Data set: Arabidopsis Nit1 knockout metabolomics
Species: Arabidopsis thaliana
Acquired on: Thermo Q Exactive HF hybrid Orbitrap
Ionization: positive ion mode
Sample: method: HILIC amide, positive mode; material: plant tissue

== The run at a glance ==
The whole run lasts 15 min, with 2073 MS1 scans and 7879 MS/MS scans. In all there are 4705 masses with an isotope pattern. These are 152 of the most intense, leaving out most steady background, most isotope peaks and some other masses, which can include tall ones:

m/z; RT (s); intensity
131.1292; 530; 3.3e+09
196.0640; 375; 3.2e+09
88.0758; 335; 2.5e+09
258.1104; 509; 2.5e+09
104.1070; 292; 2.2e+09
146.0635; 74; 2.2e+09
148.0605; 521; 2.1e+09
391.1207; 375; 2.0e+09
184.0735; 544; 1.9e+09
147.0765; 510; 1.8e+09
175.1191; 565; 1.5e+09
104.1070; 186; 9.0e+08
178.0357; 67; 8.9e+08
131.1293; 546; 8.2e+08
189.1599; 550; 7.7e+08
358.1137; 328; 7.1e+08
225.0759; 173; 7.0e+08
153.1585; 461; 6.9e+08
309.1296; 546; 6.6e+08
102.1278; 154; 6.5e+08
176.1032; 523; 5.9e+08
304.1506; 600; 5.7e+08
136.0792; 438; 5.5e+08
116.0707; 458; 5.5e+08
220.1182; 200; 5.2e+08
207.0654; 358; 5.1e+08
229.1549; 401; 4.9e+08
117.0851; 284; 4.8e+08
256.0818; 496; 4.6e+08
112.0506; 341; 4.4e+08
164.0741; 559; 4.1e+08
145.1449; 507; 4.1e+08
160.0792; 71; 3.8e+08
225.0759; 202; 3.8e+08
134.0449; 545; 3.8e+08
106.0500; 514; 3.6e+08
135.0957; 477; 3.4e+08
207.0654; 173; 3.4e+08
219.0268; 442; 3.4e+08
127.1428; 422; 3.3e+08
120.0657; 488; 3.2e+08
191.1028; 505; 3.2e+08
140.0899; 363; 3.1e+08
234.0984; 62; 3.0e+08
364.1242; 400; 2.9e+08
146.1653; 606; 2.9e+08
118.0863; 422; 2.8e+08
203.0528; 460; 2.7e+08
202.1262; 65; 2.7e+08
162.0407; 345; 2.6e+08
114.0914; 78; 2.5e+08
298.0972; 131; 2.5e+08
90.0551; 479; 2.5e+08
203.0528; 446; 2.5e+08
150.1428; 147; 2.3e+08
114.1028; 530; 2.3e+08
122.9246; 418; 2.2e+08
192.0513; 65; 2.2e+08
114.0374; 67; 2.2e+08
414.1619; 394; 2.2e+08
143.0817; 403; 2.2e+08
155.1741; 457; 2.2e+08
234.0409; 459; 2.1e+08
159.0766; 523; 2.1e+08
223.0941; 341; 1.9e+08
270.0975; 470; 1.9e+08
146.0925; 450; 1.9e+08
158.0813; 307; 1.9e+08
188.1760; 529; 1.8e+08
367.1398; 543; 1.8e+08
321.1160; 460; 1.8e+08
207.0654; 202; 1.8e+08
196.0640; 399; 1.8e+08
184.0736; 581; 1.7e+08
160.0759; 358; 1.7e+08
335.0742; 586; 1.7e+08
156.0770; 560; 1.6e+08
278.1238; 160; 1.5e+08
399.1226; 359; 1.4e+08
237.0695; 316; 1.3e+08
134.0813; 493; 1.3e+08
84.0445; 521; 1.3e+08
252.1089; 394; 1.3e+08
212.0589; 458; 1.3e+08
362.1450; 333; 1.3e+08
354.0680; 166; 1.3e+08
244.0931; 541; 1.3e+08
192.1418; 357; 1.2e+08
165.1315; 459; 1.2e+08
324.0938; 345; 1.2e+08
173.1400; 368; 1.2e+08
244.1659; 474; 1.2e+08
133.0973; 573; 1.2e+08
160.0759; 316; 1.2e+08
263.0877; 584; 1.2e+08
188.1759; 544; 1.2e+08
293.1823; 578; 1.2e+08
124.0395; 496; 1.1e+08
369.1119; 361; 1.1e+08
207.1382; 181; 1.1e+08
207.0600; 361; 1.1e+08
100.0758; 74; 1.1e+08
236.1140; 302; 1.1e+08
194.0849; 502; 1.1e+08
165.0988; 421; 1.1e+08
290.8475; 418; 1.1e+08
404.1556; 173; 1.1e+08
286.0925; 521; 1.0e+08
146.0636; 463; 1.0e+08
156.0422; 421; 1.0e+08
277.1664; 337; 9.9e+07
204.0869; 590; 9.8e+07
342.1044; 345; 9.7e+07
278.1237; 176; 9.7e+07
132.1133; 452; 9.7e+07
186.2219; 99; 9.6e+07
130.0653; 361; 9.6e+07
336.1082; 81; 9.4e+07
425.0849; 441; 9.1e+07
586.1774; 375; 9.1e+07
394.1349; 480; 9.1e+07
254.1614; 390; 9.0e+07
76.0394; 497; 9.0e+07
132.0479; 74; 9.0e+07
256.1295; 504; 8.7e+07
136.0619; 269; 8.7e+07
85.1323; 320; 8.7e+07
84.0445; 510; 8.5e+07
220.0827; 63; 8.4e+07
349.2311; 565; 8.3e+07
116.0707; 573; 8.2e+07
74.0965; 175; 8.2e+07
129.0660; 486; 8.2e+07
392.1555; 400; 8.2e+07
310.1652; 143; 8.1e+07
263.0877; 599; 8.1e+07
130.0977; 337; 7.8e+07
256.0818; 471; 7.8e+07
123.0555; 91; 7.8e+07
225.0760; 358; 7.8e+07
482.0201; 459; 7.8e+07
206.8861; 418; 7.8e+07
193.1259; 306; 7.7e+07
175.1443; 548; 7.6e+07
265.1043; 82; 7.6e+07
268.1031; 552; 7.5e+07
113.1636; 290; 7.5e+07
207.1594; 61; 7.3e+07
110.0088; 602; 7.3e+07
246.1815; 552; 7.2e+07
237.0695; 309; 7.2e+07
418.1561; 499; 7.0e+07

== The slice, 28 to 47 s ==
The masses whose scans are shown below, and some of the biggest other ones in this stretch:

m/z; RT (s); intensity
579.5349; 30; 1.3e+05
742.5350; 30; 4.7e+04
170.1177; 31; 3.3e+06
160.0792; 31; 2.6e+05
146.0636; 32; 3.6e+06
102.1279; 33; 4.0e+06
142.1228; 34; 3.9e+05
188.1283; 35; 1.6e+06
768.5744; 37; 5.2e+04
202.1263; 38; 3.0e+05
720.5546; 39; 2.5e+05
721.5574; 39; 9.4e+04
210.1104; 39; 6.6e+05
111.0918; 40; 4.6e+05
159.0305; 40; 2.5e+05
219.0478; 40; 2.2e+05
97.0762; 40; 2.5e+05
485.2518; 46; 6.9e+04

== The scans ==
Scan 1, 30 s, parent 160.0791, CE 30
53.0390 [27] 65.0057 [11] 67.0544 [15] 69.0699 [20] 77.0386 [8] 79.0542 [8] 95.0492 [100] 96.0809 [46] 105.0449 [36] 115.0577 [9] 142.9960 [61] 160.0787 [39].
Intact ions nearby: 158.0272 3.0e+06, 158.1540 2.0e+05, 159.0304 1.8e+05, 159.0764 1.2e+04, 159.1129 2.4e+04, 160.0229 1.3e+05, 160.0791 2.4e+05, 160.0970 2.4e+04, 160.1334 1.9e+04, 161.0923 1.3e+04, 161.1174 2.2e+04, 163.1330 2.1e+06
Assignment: [M+H]+ of C7H13NOS; a weak lead is 6-methylsulfinylhexanenitrile, C[S+]([O-])CCCCCC#N or something close to it.
Candidates for C7H13NOS [M+H]+, with the chance of each:
- 0.37 6-methylsulfinylhexanenitrile, C[S+]([O-])CCCCCC#N
- 0.07 6-(methylthio)hexanenitrile oxide, CSCCCCCC#[N+][O-]
- 0.56 something else
Peak formulas, by exact mass:
- 53.0390: C4H5+ loss of C3H9NOS
- 65.0057: CH5OS+ loss of C6H9N
- 67.0544: C5H7+ loss of C2H7NOS
- 69.0699: C5H9+ loss of C2H5NOS
- 77.0386: C6H5+
- 79.0542: C6H7+
- 95.0492: C6H7O+
- 96.0809: C6H10N+ loss of CH4OS
- 115.0577: C6H11S+ loss of CH3NO
- 160.0787: C7H14NOS+ precursor

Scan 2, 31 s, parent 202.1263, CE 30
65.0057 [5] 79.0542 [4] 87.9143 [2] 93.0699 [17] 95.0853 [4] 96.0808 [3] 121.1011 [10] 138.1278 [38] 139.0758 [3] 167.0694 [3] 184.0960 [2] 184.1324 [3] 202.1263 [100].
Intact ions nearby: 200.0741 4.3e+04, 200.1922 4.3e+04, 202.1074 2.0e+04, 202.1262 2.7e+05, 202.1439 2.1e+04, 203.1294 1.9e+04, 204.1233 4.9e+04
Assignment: [M+H]+ of C10H19NOS; probably 9-methanesulfinylnonanenitrile, C[S+]([O-])CCCCCCCCC#N or a near isomer.
Candidates for C10H19NOS [M+H]+, with the chance of each:
- 0.46 9-methanesulfinylnonanenitrile, C[S+]([O-])CCCCCCCCC#N
- 0.54 something else
Peak formulas, by exact mass:
- 65.0057: CH5OS+ loss of C9H15N
- 79.0542: C6H7+
- 93.0699: C7H9+
- 95.0853: C7H11+ loss of C3H9NOS
- 96.0808: C6H10N+ loss of C4H10OS
- 121.1011: C9H13+
- 138.1278: C9H16N+ loss of CH4OS
- 202.1263: C10H20NOS+ precursor

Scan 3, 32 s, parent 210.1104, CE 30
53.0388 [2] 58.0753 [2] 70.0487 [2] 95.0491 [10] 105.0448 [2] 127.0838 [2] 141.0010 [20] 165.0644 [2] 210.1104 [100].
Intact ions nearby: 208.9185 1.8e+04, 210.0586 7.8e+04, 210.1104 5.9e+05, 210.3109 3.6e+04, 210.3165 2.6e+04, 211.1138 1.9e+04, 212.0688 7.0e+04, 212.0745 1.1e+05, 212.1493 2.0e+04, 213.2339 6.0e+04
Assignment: The ion is C9H17NNaO3+. This ion alone may not settle the call.

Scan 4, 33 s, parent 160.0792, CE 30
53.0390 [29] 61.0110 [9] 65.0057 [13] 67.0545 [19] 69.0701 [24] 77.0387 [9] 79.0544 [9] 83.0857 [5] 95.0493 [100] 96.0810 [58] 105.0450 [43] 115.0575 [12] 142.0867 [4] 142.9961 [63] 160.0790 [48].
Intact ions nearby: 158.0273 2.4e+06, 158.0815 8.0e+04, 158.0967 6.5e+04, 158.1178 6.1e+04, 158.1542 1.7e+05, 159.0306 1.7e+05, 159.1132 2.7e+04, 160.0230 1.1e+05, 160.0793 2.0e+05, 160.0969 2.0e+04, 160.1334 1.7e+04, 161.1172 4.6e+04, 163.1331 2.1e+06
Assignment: [M+H]+ of C7H13NOS; a weak lead is 6-methylsulfinylhexanenitrile, C[S+]([O-])CCCCCC#N or something close to it.
Candidates for C7H13NOS [M+H]+, with the chance of each:
- 0.37 6-methylsulfinylhexanenitrile, C[S+]([O-])CCCCCC#N
- 0.07 6-(methylthio)hexanenitrile oxide, CSCCCCCC#[N+][O-]
- 0.56 something else
Peak formulas, by exact mass:
- 53.0390: C4H5+ loss of C3H9NOS
- 61.0110: C2H5S+ loss of C5H9NO
- 65.0057: CH5OS+ loss of C6H9N
- 67.0545: C5H7+ loss of C2H7NOS
- 69.0701: C5H9+ loss of C2H5NOS
- 77.0387: C6H5+
- 79.0544: C6H7+
- 83.0857: C6H11+ loss of CH3NOS
- 95.0493: C6H7O+
- 96.0810: C6H10N+ loss of CH4OS
- 115.0575: C6H11S+ loss of CH3NO
- 160.0790: C7H14NOS+ precursor

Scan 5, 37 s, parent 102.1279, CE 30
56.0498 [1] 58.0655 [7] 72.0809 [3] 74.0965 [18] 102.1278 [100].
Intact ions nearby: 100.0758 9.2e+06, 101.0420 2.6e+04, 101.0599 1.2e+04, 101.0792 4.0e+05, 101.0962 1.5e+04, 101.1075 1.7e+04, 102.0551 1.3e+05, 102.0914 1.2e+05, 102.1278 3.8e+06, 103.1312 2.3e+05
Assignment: C6H16N+; most likely C6H15N as [M+H]+. No structure assigned. Likely class: Organonitrogen compounds.
Candidates for C6H15N [M+H]+, with the chance of each:
- 0.45 Triethylamine, CCN(CC)CC
- 0.55 something else
Peak formulas, by exact mass:
- 58.0655: C3H8N+ loss of C3H8
- 72.0809: C4H10N+ loss of C2H6
- 74.0965: C4H12N+ loss of C2H4
- 102.1278: C6H16N+ precursor

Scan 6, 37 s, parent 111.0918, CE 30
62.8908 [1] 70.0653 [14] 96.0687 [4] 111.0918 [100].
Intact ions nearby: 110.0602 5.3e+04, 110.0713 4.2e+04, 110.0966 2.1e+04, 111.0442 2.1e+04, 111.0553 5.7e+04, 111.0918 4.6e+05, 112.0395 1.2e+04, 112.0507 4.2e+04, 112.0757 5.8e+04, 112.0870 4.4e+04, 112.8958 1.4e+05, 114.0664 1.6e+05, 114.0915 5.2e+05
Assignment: The ion is C6H11N2+.
Peak formulas, by exact mass:
- 70.0653: C4H8N+ loss of C2H3N
- 111.0918: C6H11N2+ precursor

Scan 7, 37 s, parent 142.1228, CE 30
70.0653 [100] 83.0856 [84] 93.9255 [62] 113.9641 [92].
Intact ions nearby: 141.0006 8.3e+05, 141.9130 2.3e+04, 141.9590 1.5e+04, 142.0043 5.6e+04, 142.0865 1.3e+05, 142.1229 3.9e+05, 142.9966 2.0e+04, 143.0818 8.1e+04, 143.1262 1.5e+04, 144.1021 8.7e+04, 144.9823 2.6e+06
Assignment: The ion is C8H16NO+.
Peak formulas, by exact mass:
- 70.0653: C4H8N+ loss of C4H8O
- 83.0856: C6H11+ loss of C2H5NO

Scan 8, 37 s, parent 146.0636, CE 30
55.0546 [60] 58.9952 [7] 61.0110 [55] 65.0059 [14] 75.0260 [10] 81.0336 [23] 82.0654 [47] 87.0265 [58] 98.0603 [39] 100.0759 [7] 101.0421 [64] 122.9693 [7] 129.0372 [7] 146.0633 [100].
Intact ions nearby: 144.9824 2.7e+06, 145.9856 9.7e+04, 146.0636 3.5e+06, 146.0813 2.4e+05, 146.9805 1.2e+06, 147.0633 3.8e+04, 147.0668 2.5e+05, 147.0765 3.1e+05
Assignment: The ion is C6H12NOS+. Likely class: Sulfoxides.
Peak formulas, by exact mass:
- 55.0546: C4H7+ loss of C2H5NOS
- 58.9952: C2H3S+ loss of C4H9NO
- 61.0110: C2H5S+ loss of C4H7NO
- 65.0059: CH5OS+ loss of C5H7N
- 75.0260: C3H7S+ loss of C3H5NO
- 81.0336: C5H5O+
- 82.0654: C5H8N+ loss of CH4OS
- 87.0265: C4H7S+ loss of C2H5NO
- 98.0603: C5H8NO+ loss of CH4S
- 100.0759: C5H10NO+ loss of CH2S
- 101.0421: C5H9S+ loss of CH3NO
- 129.0372: C6H9OS+ loss of NH3
- 146.0633: C6H12NOS+ precursor

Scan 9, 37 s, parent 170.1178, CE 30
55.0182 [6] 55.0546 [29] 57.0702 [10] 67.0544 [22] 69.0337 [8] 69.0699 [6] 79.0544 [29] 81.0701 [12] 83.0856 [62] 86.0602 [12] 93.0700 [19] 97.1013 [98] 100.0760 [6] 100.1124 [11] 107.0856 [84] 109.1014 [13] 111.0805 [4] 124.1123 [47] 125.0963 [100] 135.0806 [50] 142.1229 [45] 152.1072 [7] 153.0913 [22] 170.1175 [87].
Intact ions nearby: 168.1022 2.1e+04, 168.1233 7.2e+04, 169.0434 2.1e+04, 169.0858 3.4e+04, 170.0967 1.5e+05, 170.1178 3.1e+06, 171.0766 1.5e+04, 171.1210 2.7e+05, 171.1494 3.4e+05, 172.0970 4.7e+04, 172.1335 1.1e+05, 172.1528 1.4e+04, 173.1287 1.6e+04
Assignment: The ion is C9H16NO2+.
Peak formulas, by exact mass:
- 55.0182: C3H3O+ loss of C6H13NO
- 55.0546: C4H7+ loss of C5H9NO2
- 57.0702: C4H9+ loss of C5H7NO2
- 67.0544: C5H7+ loss of C4H9NO2
- 69.0337: C4H5O+ loss of C5H11NO
- 69.0699: C5H9+ loss of C4H7NO2
- 79.0544: C6H7+ loss of C3H9NO2
- 81.0701: C6H9+ loss of C3H7NO2
- 83.0856: C6H11+ loss of C3H5NO2
- 86.0602: C4H8NO+ loss of C5H8O
- 93.0700: C7H9+ loss of C2H7NO2
- 97.1013: C7H13+ loss of C2H3NO2
- 100.0760: C5H10NO+ loss of C4H6O
- 100.1124: C6H14N+ loss of C3H2O2
- 107.0856: C8H11+ loss of CH5NO2
- 109.1014: C8H13+ loss of CH3NO2
- 111.0805: C7H11O+ loss of C2H5NO
- 124.1123: C8H14N+ loss of CH2O2
- 125.0963: C8H13O+ loss of CH3NO
- 135.0806: C9H11O+ loss of H2O + NH3
- 142.1229: C8H16NO+ loss of CO
- 152.1072: C9H14NO+ loss of H2O
- 153.0913: C9H13O2+ loss of NH3
- 170.1175: C9H16NO2+ precursor

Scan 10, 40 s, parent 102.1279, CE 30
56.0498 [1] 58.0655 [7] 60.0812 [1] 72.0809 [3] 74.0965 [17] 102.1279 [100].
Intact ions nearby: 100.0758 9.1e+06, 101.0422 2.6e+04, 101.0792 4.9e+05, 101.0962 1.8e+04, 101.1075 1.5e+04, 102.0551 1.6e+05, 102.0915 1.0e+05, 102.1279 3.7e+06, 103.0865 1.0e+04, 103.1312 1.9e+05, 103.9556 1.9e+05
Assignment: C6H16N+; most likely C6H15N as [M+H]+. No structure assigned. Likely class: Organonitrogen compounds.
Candidates for C6H15N [M+H]+, with the chance of each:
- 0.45 Triethylamine, CCN(CC)CC
- 0.55 something else
Peak formulas, by exact mass:
- 58.0655: C3H8N+ loss of C3H8
- 60.0812: C3H10N+ loss of C3H6
- 72.0809: C4H10N+ loss of C2H6
- 74.0965: C4H12N+ loss of C2H4
- 102.1279: C6H16N+ precursor

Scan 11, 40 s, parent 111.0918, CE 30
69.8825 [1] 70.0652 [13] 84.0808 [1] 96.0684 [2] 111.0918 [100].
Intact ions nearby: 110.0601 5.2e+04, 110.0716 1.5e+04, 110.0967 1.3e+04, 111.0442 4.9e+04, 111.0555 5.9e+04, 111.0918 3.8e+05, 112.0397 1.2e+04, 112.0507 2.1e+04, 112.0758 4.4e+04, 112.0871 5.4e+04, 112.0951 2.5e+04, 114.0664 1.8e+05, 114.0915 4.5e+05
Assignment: The ion is C6H11N2+.
Peak formulas, by exact mass:
- 70.0652: C4H8N+ loss of C2H3N
- 84.0808: C5H10N+ loss of HCN
- 111.0918: C6H11N2+ precursor

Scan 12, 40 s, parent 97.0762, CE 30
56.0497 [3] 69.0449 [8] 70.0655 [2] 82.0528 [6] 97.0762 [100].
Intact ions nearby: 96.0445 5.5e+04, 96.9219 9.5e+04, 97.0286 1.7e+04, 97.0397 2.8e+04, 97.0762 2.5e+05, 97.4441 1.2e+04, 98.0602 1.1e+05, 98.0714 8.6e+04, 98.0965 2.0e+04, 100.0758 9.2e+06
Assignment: The ion is C5H9N2+.
Peak formulas, by exact mass:
- 56.0497: C3H6N+ loss of C2H3N
- 69.0449: C3H5N2+ loss of C2H4
- 70.0655: C4H8N+ loss of HCN
- 97.0762: C5H9N2+ precursor

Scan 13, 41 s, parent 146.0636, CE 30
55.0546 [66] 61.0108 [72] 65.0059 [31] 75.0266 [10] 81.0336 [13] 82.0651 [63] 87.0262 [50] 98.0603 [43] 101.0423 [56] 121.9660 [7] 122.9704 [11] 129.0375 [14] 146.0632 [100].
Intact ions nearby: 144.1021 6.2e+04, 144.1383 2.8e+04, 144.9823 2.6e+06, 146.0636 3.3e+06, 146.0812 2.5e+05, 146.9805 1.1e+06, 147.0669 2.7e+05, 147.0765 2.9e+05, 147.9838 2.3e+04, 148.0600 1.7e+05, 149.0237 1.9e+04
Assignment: The ion is C6H12NOS+.
Peak formulas, by exact mass:
- 55.0546: C4H7+ loss of C2H5NOS
- 61.0108: C2H5S+ loss of C4H7NO
- 65.0059: CH5OS+ loss of C5H7N
- 75.0266: C3H7S+ loss of C3H5NO
- 81.0336: C5H5O+
- 82.0651: C5H8N+ loss of CH4OS
- 87.0262: C4H7S+ loss of C2H5NO
- 98.0603: C5H8NO+ loss of CH4S
- 101.0423: C5H9S+ loss of CH3NO
- 129.0375: C6H9OS+ loss of NH3
- 146.0632: C6H12NOS+ precursor

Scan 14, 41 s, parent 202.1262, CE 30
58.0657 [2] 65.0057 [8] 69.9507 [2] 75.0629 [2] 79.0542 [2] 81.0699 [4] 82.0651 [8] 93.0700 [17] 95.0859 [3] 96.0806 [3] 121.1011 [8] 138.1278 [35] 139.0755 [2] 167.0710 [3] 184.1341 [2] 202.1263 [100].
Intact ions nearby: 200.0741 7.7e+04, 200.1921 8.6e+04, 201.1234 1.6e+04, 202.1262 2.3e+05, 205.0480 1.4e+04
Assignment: 9-methanesulfinylnonanenitrile, C[S+]([O-])CCCCCCCCC#N or a close isomer (C10H19NOS, [M+H]+). Likely class: Sulfoxides.
Candidates for C10H19NOS [M+H]+, with the chance of each:
- 0.46 9-methanesulfinylnonanenitrile, C[S+]([O-])CCCCCCCCC#N
- 0.54 something else
Peak formulas, by exact mass:
- 58.0657: C3H8N+ loss of C7H12OS
- 65.0057: CH5OS+ loss of C9H15N
- 79.0542: C6H7+
- 81.0699: C6H9+ loss of C4H11NOS
- 82.0651: C5H8N+ loss of C5H12OS
- 93.0700: C7H9+
- 95.0859: C7H11+ loss of C3H9NOS
- 96.0806: C6H10N+ loss of C4H10OS
- 121.1011: C9H13+
- 138.1278: C9H16N+ loss of CH4OS
- 202.1263: C10H20NOS+ precursor

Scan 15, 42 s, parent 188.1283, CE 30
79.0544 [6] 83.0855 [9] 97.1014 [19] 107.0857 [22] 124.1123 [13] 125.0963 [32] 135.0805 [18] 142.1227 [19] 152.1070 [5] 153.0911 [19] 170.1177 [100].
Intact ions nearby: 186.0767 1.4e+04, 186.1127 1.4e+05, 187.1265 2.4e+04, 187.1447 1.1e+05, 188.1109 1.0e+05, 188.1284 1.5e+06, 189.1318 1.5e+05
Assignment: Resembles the [M+H]+ spectrum of Azelaic acid (O=C(O)CCCCCCCC(=O)O, m/z 189.1121); the precursor differs by +HN -O. (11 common, 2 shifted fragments) Ion C9H18NO3+, neutral C9H17NO3. Most simply O replaced by NH (such as acid to amide), position undetermined. Treat the relationship as a lead only.
Peak formulas, by exact mass:
- 79.0544: C6H7+
- 83.0855: C6H11+ loss of C3H7NO3
- 97.1014: C7H13+ loss of C2H5NO3
- 107.0857: C8H11+
- 124.1123: C8H14N+ loss of CH2O2 + H2O
- 125.0963: C8H13O+ loss of CH5NO2
- 135.0805: C9H11O+ loss of 2 H2O + NH3
- 142.1227: C8H16NO+ loss of CH2O2
- 152.1070: C9H14NO+ loss of 2 H2O
- 153.0911: C9H13O2+ loss of H2O + NH3
- 170.1177: C9H16NO2+ loss of H2O

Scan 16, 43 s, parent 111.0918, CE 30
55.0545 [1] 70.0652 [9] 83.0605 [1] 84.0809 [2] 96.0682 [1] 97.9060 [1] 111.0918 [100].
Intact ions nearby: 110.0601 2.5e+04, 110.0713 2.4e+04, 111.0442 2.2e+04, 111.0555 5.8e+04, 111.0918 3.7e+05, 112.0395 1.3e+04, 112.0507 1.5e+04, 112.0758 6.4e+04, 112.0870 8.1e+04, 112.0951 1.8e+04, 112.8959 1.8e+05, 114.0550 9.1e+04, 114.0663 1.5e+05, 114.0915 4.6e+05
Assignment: The ion is C6H11N2+.
Peak formulas, by exact mass:
- 55.0545: C4H7+ loss of C2H4N2
- 70.0652: C4H8N+ loss of C2H3N
- 83.0605: C4H7N2+ loss of C2H4
- 84.0809: C5H10N+ loss of HCN
- 111.0918: C6H11N2+ precursor

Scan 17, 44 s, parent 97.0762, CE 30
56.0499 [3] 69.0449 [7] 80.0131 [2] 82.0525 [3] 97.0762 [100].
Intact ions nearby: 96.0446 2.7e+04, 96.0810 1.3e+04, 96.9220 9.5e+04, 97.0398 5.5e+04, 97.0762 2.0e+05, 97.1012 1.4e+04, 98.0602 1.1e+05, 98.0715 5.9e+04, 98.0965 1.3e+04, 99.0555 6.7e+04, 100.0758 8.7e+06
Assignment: The ion is C5H9N2+.
Peak formulas, by exact mass:
- 56.0499: C3H6N+ loss of C2H3N
- 69.0449: C3H5N2+ loss of C2H4
- 97.0762: C5H9N2+ precursor

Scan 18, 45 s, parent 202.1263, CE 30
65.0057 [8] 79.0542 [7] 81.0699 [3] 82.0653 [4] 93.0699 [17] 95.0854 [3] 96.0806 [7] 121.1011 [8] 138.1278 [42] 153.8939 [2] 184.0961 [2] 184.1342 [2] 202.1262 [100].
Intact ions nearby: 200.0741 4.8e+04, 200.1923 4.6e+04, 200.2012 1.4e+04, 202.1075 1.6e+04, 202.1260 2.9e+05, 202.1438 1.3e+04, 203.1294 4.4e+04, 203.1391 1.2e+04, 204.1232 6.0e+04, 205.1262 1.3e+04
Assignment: Putatively 9-methanesulfinylnonanenitrile (C10H19NOS, [M+H]+): CS(=O)CCCCCCCCC#N.
Peak formulas, by exact mass:
- 79.0542: C6H7+
- 81.0699: C6H9+ loss of C4H11NOS
- 82.0653: C5H8N+ loss of C5H12OS
- 93.0699: C7H9+
- 95.0854: C7H11+ loss of C3H9NOS
- 96.0806: C6H10N+ loss of C4H10OS
- 121.1011: C9H13+
- 138.1278: C9H16N+ loss of CH4OS
- 202.1262: C10H20NOS+ precursor

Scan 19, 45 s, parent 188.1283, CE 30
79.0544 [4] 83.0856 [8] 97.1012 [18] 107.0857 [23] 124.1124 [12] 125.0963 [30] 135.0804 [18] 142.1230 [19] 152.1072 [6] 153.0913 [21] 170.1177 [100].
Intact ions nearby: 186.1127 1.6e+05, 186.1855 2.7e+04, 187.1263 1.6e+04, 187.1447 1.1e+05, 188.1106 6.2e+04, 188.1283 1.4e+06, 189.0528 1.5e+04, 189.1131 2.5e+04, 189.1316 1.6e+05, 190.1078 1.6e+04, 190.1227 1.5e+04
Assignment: C9H18NO3+; most likely C9H17NO3 as [M+H]+. No structure assigned.
Candidates for C9H17NO3 [M+H]+, with the chance of each:
- 0.35 9-amino-9-oxononanoic acid, NC(=O)CCCCCCCC(=O)O
- 0.07 8-amino-7-oxononanoic acid, CC(N)C(=O)CCCCCC(=O)O
- 0.05 8-amino-2-methyl-8-oxooctanoic acid, CC(CCCCCC(N)=O)C(=O)O
- 0.53 something else
Peak formulas, by exact mass:
- 79.0544: C6H7+
- 83.0856: C6H11+ loss of C3H7NO3
- 97.1012: C7H13+ loss of C2H5NO3
- 107.0857: C8H11+
- 124.1124: C8H14N+ loss of CH2O2 + H2O
- 125.0963: C8H13O+ loss of CH5NO2
- 135.0804: C9H11O+ loss of 2 H2O + NH3
- 142.1230: C8H16NO+ loss of CH2O2
- 152.1072: C9H14NO+ loss of 2 H2O
- 153.0913: C9H13O2+ loss of H2O + NH3
- 170.1177: C9H16NO2+ loss of H2O

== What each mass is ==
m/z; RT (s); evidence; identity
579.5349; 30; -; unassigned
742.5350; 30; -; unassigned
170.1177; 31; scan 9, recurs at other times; C9H16NO2+ (perhaps background, or a peak's tail)
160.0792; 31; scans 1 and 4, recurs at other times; tentatively 6-methylsulfinylhexanenitrile or an isomer, C7H13NOS [M+H]+ (perhaps background, or a peak's tail)
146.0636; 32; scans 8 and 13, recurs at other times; C6H12NOS+ (perhaps background, or a peak's tail)
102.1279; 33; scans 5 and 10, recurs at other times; probably C6H15N [M+H]+ (perhaps background, or a peak's tail)
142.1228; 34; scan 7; C8H16NO+
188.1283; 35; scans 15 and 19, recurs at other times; probably C9H17NO3 [M+H]+ (perhaps background, or a peak's tail)
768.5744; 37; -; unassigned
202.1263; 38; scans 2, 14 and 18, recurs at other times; likely 9-methanesulfinylnonanenitrile or an isomer, C10H19NOS [M+H]+ (perhaps background, or a peak's tail)
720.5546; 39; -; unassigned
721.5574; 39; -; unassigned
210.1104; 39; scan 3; probably C9H17NNaO3+
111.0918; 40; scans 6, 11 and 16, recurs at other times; C6H11N2+ (perhaps background, or a peak's tail)
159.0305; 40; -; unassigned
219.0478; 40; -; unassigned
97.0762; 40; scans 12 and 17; C5H9N2+
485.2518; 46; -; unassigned